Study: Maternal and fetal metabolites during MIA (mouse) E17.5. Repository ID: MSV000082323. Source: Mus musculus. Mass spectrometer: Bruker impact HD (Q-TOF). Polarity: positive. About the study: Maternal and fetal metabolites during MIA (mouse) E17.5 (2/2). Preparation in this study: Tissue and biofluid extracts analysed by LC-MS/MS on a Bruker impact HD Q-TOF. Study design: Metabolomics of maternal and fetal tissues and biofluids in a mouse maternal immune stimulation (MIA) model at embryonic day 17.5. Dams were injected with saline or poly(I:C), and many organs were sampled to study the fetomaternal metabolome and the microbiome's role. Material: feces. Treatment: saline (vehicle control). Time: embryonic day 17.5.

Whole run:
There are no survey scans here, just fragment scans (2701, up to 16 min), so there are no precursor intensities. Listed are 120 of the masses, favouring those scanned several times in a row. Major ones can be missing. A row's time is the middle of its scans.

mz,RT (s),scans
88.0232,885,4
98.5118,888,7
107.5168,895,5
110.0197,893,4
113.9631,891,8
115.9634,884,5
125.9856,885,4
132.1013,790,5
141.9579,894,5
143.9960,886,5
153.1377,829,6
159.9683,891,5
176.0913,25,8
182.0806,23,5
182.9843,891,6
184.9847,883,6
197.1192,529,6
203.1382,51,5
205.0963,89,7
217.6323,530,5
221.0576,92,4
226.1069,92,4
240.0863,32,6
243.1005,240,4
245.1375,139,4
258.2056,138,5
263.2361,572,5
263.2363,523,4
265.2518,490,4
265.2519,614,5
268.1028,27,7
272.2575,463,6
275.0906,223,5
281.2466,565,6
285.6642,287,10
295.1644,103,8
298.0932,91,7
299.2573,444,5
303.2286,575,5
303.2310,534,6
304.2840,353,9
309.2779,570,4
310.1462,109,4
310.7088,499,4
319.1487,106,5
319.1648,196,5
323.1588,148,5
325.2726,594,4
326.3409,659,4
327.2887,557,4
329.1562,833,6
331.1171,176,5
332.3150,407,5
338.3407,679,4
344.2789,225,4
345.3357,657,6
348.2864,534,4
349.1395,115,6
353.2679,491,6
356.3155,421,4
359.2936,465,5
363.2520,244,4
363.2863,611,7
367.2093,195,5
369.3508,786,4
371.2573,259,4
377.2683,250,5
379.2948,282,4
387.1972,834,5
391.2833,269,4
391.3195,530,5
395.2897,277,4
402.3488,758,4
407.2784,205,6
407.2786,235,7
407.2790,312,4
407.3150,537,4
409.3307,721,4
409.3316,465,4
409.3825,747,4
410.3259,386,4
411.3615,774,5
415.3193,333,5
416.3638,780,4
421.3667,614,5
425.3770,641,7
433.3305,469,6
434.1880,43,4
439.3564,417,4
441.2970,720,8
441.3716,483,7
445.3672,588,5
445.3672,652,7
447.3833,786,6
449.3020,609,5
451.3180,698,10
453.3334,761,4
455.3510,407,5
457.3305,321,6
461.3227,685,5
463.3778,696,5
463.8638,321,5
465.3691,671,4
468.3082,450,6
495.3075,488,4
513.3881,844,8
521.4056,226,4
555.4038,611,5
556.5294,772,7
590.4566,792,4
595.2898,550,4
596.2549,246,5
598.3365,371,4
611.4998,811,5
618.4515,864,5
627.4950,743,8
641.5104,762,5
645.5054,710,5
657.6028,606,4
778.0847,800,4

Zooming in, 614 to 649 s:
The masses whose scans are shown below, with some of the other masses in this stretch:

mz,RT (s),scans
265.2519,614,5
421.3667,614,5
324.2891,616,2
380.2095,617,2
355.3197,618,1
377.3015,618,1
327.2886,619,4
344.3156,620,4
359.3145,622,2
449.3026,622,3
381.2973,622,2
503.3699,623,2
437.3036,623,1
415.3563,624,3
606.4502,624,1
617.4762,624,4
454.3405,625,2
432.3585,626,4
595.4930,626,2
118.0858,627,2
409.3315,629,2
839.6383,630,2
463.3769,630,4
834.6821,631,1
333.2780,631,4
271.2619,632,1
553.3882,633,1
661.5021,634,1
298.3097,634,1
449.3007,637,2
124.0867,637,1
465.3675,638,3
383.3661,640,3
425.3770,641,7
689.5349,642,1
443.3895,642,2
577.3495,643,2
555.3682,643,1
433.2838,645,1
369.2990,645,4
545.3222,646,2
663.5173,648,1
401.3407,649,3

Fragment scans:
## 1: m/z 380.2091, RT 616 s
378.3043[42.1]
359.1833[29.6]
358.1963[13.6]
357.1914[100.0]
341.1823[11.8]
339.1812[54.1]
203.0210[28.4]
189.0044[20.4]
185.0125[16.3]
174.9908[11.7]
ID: Reads as metal adduct ion.

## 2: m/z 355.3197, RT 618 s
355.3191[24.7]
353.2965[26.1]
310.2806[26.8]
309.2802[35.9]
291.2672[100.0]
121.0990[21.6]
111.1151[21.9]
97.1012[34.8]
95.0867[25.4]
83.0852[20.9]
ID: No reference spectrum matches. Formula: undetermined. Low-mass fragments fit 97.1012 C7H13+, 83.0852 C6H11+.

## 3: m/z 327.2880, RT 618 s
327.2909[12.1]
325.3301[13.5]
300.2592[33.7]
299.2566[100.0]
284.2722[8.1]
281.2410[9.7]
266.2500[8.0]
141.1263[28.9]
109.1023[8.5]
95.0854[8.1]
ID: Tentative composition C20H39O3+. This scan alone may not settle the call.
Annotated peaks: 95.0854 C7H11+; 141.1263 C9H17O+ loss of C11H22O2; 299.2566 C18H35O3+ loss of C2H4; 327.2909 C20H39O3+ precursor

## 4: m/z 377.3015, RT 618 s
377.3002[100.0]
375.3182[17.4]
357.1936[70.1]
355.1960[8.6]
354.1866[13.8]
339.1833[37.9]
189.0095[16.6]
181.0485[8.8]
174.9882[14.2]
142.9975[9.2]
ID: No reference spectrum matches. Formula: undetermined. Low-mass fragments fit 142.9975 C5H3O5+.

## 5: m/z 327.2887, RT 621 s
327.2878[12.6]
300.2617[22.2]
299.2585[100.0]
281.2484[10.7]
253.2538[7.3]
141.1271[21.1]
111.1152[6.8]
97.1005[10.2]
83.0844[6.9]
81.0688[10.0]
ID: C20H39O3+; most likely C20H38O3 as [M+H]+. No structure assigned.
Annotated peaks: 81.0688 C6H9+; 83.0844 C6H11+; 97.1005 C7H13+; 111.1152 C8H15+; 141.1271 C9H17O+ loss of C11H22O2; 299.2585 C18H35O3+ loss of C2H4; 327.2878 C20H39O3+ precursor
Possible structures for C20H38O3 [M+H]+ (probability): 25% ethyl 10-oxooctadecanoate, CCCCCCCCC(=O)CCCCCCCCC(=O)OCC; 75% other

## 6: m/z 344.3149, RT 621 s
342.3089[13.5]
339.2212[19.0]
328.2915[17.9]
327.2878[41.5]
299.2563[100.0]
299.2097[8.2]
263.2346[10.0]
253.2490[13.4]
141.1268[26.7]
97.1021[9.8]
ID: Elutes with scan 5, and the two masses fit one molecule, C20H38O3, as [M+H]+ there and [M+NH4]+ here. That would make the ion C20H42NO3+.
Annotated peaks: 141.1268 C9H17O+; 263.2346 C18H31O+; 299.2563 C18H35O3+ loss of C2H7N; 327.2878 C20H39O3+ loss of NH3
Possible structures for C20H38O3 [M+NH4]+ (probability): 15% ethyl 10-oxooctadecanoate, CCCCCCCCC(=O)CCCCCCCCC(=O)OCC; 85% other

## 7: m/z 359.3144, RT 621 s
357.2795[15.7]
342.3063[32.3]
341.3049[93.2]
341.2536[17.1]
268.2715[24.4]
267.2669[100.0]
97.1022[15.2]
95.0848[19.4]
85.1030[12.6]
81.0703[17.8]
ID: Ion formula C21H43O4+; adduct and structure open. Likely class: Glycerolipids.
Annotated peaks: 81.0703 C6H9+; 95.0848 C7H11+; 267.2669 C18H35O+ loss of C3H8O3; 341.3049 C21H41O3+ loss of H2O

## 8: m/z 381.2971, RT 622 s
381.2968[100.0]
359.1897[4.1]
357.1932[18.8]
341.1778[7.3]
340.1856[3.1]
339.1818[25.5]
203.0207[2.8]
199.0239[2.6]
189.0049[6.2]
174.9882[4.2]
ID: Ion formula C21H42NaO4+; adduct and structure open. Another ion of the same compound would help confirm this.

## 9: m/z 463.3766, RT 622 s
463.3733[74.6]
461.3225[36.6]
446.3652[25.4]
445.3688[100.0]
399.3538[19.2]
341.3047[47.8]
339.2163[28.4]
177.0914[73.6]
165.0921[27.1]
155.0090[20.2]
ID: Ion formula C29H51O4+; adduct and structure open.

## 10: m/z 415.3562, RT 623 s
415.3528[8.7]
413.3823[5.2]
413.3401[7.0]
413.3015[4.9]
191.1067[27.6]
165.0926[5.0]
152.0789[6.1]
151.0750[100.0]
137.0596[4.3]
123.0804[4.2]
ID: Tentative composition C28H47O2+. This scan alone may not settle the call.
Annotated peaks: 123.0804 C8H11O+; 137.0596 C8H9O2+; 151.0750 C9H11O2+; 191.1067 C12H15O2+; 415.3528 C28H47O2+ precursor
Possible structures for C28H46O2 [M+H]+ (probability): 10% CC(C)=CCCC(C)CCCC(C)CCCC1(C)CCc2cc(O)c(C)c(C)c2O1; 8% CC(=CCCC1(C)CCc2cc(O)c(C)c(C)c2O1)CCCC(C)CCCC(C)C; 7% CC(C)=CCCC(C)CCCC(C)CCCC1(C)CCc2c(C)c(O)cc(C)c2O1; 6% CC(=CCCC(C)CCCC1(C)CCc2cc(O)c(C)c(C)c2O1)CCCC(C)C; 5% CC(=CCCC1(C)CCc2c(C)c(O)cc(C)c2O1)CCCC(C)CCCC(C)C; 64% other

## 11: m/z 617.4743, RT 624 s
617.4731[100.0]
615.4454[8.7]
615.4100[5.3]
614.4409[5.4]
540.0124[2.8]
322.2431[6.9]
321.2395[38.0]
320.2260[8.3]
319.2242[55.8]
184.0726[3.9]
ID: C36H66NaO6+; most likely C36H66O6 as [M+Na]+. No structure assigned.

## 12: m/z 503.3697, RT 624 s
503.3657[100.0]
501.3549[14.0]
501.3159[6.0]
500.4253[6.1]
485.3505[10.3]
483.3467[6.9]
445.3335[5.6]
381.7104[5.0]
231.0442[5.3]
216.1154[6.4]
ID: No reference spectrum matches. Formula: undetermined.

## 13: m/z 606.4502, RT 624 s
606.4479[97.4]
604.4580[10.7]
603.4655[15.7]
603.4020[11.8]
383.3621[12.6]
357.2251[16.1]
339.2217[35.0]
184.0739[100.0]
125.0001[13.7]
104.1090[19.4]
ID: Probably LPC 24:1, C32H64NO7P, as [M+H]+.

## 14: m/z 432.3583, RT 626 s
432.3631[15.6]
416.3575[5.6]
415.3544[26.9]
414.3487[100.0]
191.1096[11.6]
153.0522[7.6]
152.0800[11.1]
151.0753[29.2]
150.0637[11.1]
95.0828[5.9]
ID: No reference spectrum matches. Formula candidates: C26H46N3O2+ 0.87; C24H51NO3P+ 0.10. If right, neutral C26H45N3O2, [M+H]+. Assuming C26H46N3O2+: fragment formulas: 414.3487 C26H44N3O+, 151.0753 C9H11O2+. Losses from the precursor: H2O to 414.3487.

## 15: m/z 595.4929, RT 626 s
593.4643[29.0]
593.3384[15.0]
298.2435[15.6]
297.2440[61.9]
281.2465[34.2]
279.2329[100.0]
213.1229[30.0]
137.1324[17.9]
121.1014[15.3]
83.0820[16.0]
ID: Comes out with scan 11, and together they fit one molecule, C36H66O6, as [M+Na]+ there and [M+H]+ here. So this ion is probably C36H67O6+.

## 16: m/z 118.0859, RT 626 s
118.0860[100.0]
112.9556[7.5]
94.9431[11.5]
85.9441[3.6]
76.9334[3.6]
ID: Ion formula C5H12NO2+; adduct and structure open.

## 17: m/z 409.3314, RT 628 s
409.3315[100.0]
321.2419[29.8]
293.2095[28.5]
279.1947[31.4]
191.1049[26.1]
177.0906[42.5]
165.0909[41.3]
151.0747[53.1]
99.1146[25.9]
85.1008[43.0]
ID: The ion is best explained as C25H45O4+.
Annotated peaks: 85.1008 C6H13+; 151.0747 C9H11O2+; 165.0909 C10H13O2+; 177.0906 C11H13O2+; 191.1049 C12H15O2+; 279.1947 C17H27O3+ loss of C8H18O; 293.2095 C18H29O3+ loss of C7H16O; 321.2419 C20H33O3+ loss of C5H12O; 409.3315 C25H45O4+ precursor

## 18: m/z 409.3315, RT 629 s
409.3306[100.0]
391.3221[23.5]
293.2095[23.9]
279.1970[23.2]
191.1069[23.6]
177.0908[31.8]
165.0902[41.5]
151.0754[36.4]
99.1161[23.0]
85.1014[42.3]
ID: Formula only (level 4): ion C25H45O4+; adduct uncertain.
Annotated peaks: 85.1014 C6H13+; 99.1161 C7H15+; 151.0754 C9H11O2+; 165.0902 C10H13O2+; 177.0908 C11H13O2+; 191.1069 C12H15O2+; 293.2095 C18H29O3+ loss of C7H16O; 409.3306 C25H45O4+ precursor

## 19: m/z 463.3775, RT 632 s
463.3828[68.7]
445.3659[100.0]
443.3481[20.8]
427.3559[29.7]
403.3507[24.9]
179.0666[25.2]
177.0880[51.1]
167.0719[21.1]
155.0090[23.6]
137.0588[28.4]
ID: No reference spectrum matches. Formula: undetermined. Losses from the precursor: H2O to 445.3659, 2 H2O to 427.3559.

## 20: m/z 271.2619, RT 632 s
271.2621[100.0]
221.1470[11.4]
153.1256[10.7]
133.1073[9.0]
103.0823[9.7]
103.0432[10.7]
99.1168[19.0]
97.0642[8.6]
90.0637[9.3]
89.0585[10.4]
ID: C17H35O2+; most likely C17H34O2 as [M+H]+. No structure assigned.

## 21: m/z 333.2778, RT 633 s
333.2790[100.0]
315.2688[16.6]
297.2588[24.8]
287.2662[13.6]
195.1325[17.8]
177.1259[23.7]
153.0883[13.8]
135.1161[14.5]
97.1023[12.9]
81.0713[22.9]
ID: Ion formula C22H37O2+; adduct and structure open.

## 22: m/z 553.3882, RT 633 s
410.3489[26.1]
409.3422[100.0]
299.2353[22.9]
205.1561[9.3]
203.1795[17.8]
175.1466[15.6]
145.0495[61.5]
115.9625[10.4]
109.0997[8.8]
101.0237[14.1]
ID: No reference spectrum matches. Formula: undetermined. Low-mass fragments fit 101.0237 C4H5O3+.

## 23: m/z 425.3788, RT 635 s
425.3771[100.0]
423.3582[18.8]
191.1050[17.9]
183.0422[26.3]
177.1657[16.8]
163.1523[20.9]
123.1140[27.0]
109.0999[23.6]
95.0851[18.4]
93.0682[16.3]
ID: Tentative composition C30H49O+. This scan alone may not settle the call. Much of the strong signal is not assigned to this ion.

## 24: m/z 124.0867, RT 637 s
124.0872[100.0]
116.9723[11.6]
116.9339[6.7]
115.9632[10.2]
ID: C6H10N3+; most likely C6H9N3 as [M+H]+. No structure assigned.

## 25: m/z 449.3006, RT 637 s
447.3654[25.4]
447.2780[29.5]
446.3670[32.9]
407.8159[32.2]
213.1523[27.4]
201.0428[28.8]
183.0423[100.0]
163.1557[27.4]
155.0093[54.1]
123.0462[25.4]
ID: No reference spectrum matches. Formula: undetermined. Low-mass fragments fit 163.1557 C6H19N4O+.

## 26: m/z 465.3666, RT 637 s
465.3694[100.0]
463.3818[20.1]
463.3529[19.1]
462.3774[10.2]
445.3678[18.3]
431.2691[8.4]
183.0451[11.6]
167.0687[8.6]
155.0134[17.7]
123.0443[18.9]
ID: Tentative composition C30H50NaO2+. Another ion of the same compound would help confirm this.

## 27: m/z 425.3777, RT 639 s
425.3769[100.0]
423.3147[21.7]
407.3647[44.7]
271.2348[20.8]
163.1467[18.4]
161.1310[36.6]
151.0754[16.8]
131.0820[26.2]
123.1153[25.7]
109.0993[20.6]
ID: Ion formula C30H49O+; adduct and structure open.

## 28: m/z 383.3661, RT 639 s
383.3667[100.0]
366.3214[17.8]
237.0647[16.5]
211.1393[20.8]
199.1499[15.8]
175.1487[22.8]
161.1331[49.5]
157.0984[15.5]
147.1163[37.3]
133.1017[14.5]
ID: Tentative composition C28H47+. This scan alone may not settle the call.

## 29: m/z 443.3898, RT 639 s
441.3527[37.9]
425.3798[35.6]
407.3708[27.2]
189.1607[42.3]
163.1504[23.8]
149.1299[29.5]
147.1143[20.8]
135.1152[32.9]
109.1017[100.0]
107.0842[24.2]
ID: Ion formula C30H51O2+; adduct and structure open.

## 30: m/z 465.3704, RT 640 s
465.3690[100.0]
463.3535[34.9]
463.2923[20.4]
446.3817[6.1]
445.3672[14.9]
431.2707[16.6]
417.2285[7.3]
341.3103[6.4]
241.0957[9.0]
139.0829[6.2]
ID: Ion formula C30H50NaO2+; adduct and structure open. Another ion of the same compound would help confirm this.

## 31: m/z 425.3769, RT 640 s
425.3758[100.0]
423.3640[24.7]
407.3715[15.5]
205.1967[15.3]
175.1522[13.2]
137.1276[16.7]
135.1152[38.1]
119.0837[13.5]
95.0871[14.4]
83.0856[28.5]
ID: Ion formula C30H49O+; adduct and structure open.

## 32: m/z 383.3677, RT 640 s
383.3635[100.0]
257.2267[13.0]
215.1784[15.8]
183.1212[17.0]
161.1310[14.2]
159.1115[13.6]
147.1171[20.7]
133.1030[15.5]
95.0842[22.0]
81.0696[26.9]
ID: Tentative composition C28H47+. This scan alone may not settle the call.

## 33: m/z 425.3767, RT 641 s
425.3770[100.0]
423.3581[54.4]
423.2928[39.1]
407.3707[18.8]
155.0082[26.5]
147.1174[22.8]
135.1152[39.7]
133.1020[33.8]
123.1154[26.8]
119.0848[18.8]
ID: Ion formula C30H49O+; adduct and structure open.

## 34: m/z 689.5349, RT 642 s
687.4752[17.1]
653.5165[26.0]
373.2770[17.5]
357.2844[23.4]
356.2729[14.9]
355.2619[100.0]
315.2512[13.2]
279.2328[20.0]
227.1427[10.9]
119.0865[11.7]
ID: Tentative composition C42H73O7+. This scan alone may not settle the call.

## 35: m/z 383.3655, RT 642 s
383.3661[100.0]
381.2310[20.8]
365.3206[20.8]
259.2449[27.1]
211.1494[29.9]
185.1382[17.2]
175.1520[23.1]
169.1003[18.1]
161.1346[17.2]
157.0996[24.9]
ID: Tentative composition C28H47+. This scan alone may not settle the call. Much of the strong signal is not assigned to this ion.

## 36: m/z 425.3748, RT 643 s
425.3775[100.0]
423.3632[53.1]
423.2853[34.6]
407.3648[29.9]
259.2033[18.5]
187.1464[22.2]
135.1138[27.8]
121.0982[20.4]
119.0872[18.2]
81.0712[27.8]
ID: Ion formula C30H49O+; adduct and structure open. This scan alone may not settle the call.

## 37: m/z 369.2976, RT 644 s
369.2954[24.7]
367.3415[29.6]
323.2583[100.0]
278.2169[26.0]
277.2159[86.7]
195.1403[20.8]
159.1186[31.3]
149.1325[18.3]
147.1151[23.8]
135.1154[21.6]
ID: Tentative composition C22H41O4+. Much of the strong signal is not assigned to this ion.

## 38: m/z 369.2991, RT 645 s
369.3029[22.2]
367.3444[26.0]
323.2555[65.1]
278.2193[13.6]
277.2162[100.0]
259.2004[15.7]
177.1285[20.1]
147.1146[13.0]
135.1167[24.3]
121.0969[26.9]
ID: Tentative composition C22H41O4+. Much of the strong signal is not assigned to this ion.

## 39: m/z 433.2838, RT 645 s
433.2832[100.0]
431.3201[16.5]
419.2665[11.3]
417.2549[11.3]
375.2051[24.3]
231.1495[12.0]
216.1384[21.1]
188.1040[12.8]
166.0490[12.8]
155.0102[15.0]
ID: Tentative composition C28H37N2O2+. This scan alone may not settle the call.

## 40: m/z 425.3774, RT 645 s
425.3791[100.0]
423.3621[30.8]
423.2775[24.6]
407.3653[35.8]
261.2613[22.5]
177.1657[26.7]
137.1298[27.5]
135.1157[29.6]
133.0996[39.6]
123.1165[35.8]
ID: Ion formula C30H49O+; adduct and structure open.

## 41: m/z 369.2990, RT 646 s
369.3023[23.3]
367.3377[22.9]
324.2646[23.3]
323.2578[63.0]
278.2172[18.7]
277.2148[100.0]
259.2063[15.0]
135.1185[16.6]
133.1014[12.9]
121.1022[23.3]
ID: Tentative composition C22H41O4+. Much of the strong signal is not assigned to this ion.

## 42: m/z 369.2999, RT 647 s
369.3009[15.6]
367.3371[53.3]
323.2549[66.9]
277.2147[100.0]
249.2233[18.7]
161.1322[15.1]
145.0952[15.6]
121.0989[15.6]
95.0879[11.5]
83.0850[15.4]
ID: Tentative composition C22H41O4+. Much of the strong signal is not assigned to this ion.

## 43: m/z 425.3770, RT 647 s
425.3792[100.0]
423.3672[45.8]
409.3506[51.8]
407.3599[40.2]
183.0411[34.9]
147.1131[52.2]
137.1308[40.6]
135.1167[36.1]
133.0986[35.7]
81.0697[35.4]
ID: Ion formula C30H49O+; adduct and structure open. Much of the strong signal is not assigned to this ion.

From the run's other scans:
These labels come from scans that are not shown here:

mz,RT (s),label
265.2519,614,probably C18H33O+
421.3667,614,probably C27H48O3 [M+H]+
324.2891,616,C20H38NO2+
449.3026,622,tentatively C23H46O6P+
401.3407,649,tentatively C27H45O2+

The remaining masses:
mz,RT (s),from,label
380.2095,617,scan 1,probably a metal adduct ion
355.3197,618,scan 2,no label
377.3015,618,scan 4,no label
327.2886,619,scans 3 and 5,probably C20H38O3 [M+H]+
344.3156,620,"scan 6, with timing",probably [M+NH4]+ of the molecule that gives 327.2886 (C20H38O3)
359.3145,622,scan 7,C21H43O4+
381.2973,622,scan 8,probably C21H42NaO4+
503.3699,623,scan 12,no label
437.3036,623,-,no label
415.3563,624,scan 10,tentatively C28H47O2+
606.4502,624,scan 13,"likely LPC 24:1, C32H64NO7P [M+H]+"
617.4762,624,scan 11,probably C36H66O6 [M+Na]+
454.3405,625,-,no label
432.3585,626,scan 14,no label
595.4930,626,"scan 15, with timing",probably [M+H]+ of the molecule that gives 617.4762 (C36H66O6)
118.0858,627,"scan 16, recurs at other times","probably C5H12NO2+ (perhaps background, or a peak's tail)"
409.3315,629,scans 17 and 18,C25H45O4+
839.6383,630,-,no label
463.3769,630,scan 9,probably C29H51O4+
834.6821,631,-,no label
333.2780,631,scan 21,probably C22H37O2+
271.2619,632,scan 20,probably C17H34O2 [M+H]+
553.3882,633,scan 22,no label
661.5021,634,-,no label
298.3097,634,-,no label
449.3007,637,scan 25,no label
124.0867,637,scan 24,probably C6H9N3 [M+H]+
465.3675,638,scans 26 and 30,tentatively C30H50NaO2+
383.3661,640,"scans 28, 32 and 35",tentatively C28H47+
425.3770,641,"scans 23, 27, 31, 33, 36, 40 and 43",tentatively C30H49O+ (the spectrum may be mixed)
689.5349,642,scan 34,tentatively C42H73O7+
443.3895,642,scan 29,probably C30H51O2+
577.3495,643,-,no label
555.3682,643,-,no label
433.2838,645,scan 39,tentatively C28H37N2O2+
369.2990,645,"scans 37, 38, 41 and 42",tentatively C22H41O4+ (the spectrum may be mixed)
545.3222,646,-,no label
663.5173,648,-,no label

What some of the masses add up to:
- At 619 s, 2 masses probably come from one molecule, C20H38O3: 327.2886 [M+H]+ and 344.3156 [M+NH4]+.
- At 624 s, 2 masses probably come from one molecule, C36H66O6: 617.4762 [M+Na]+ and 595.4930 [M+H]+.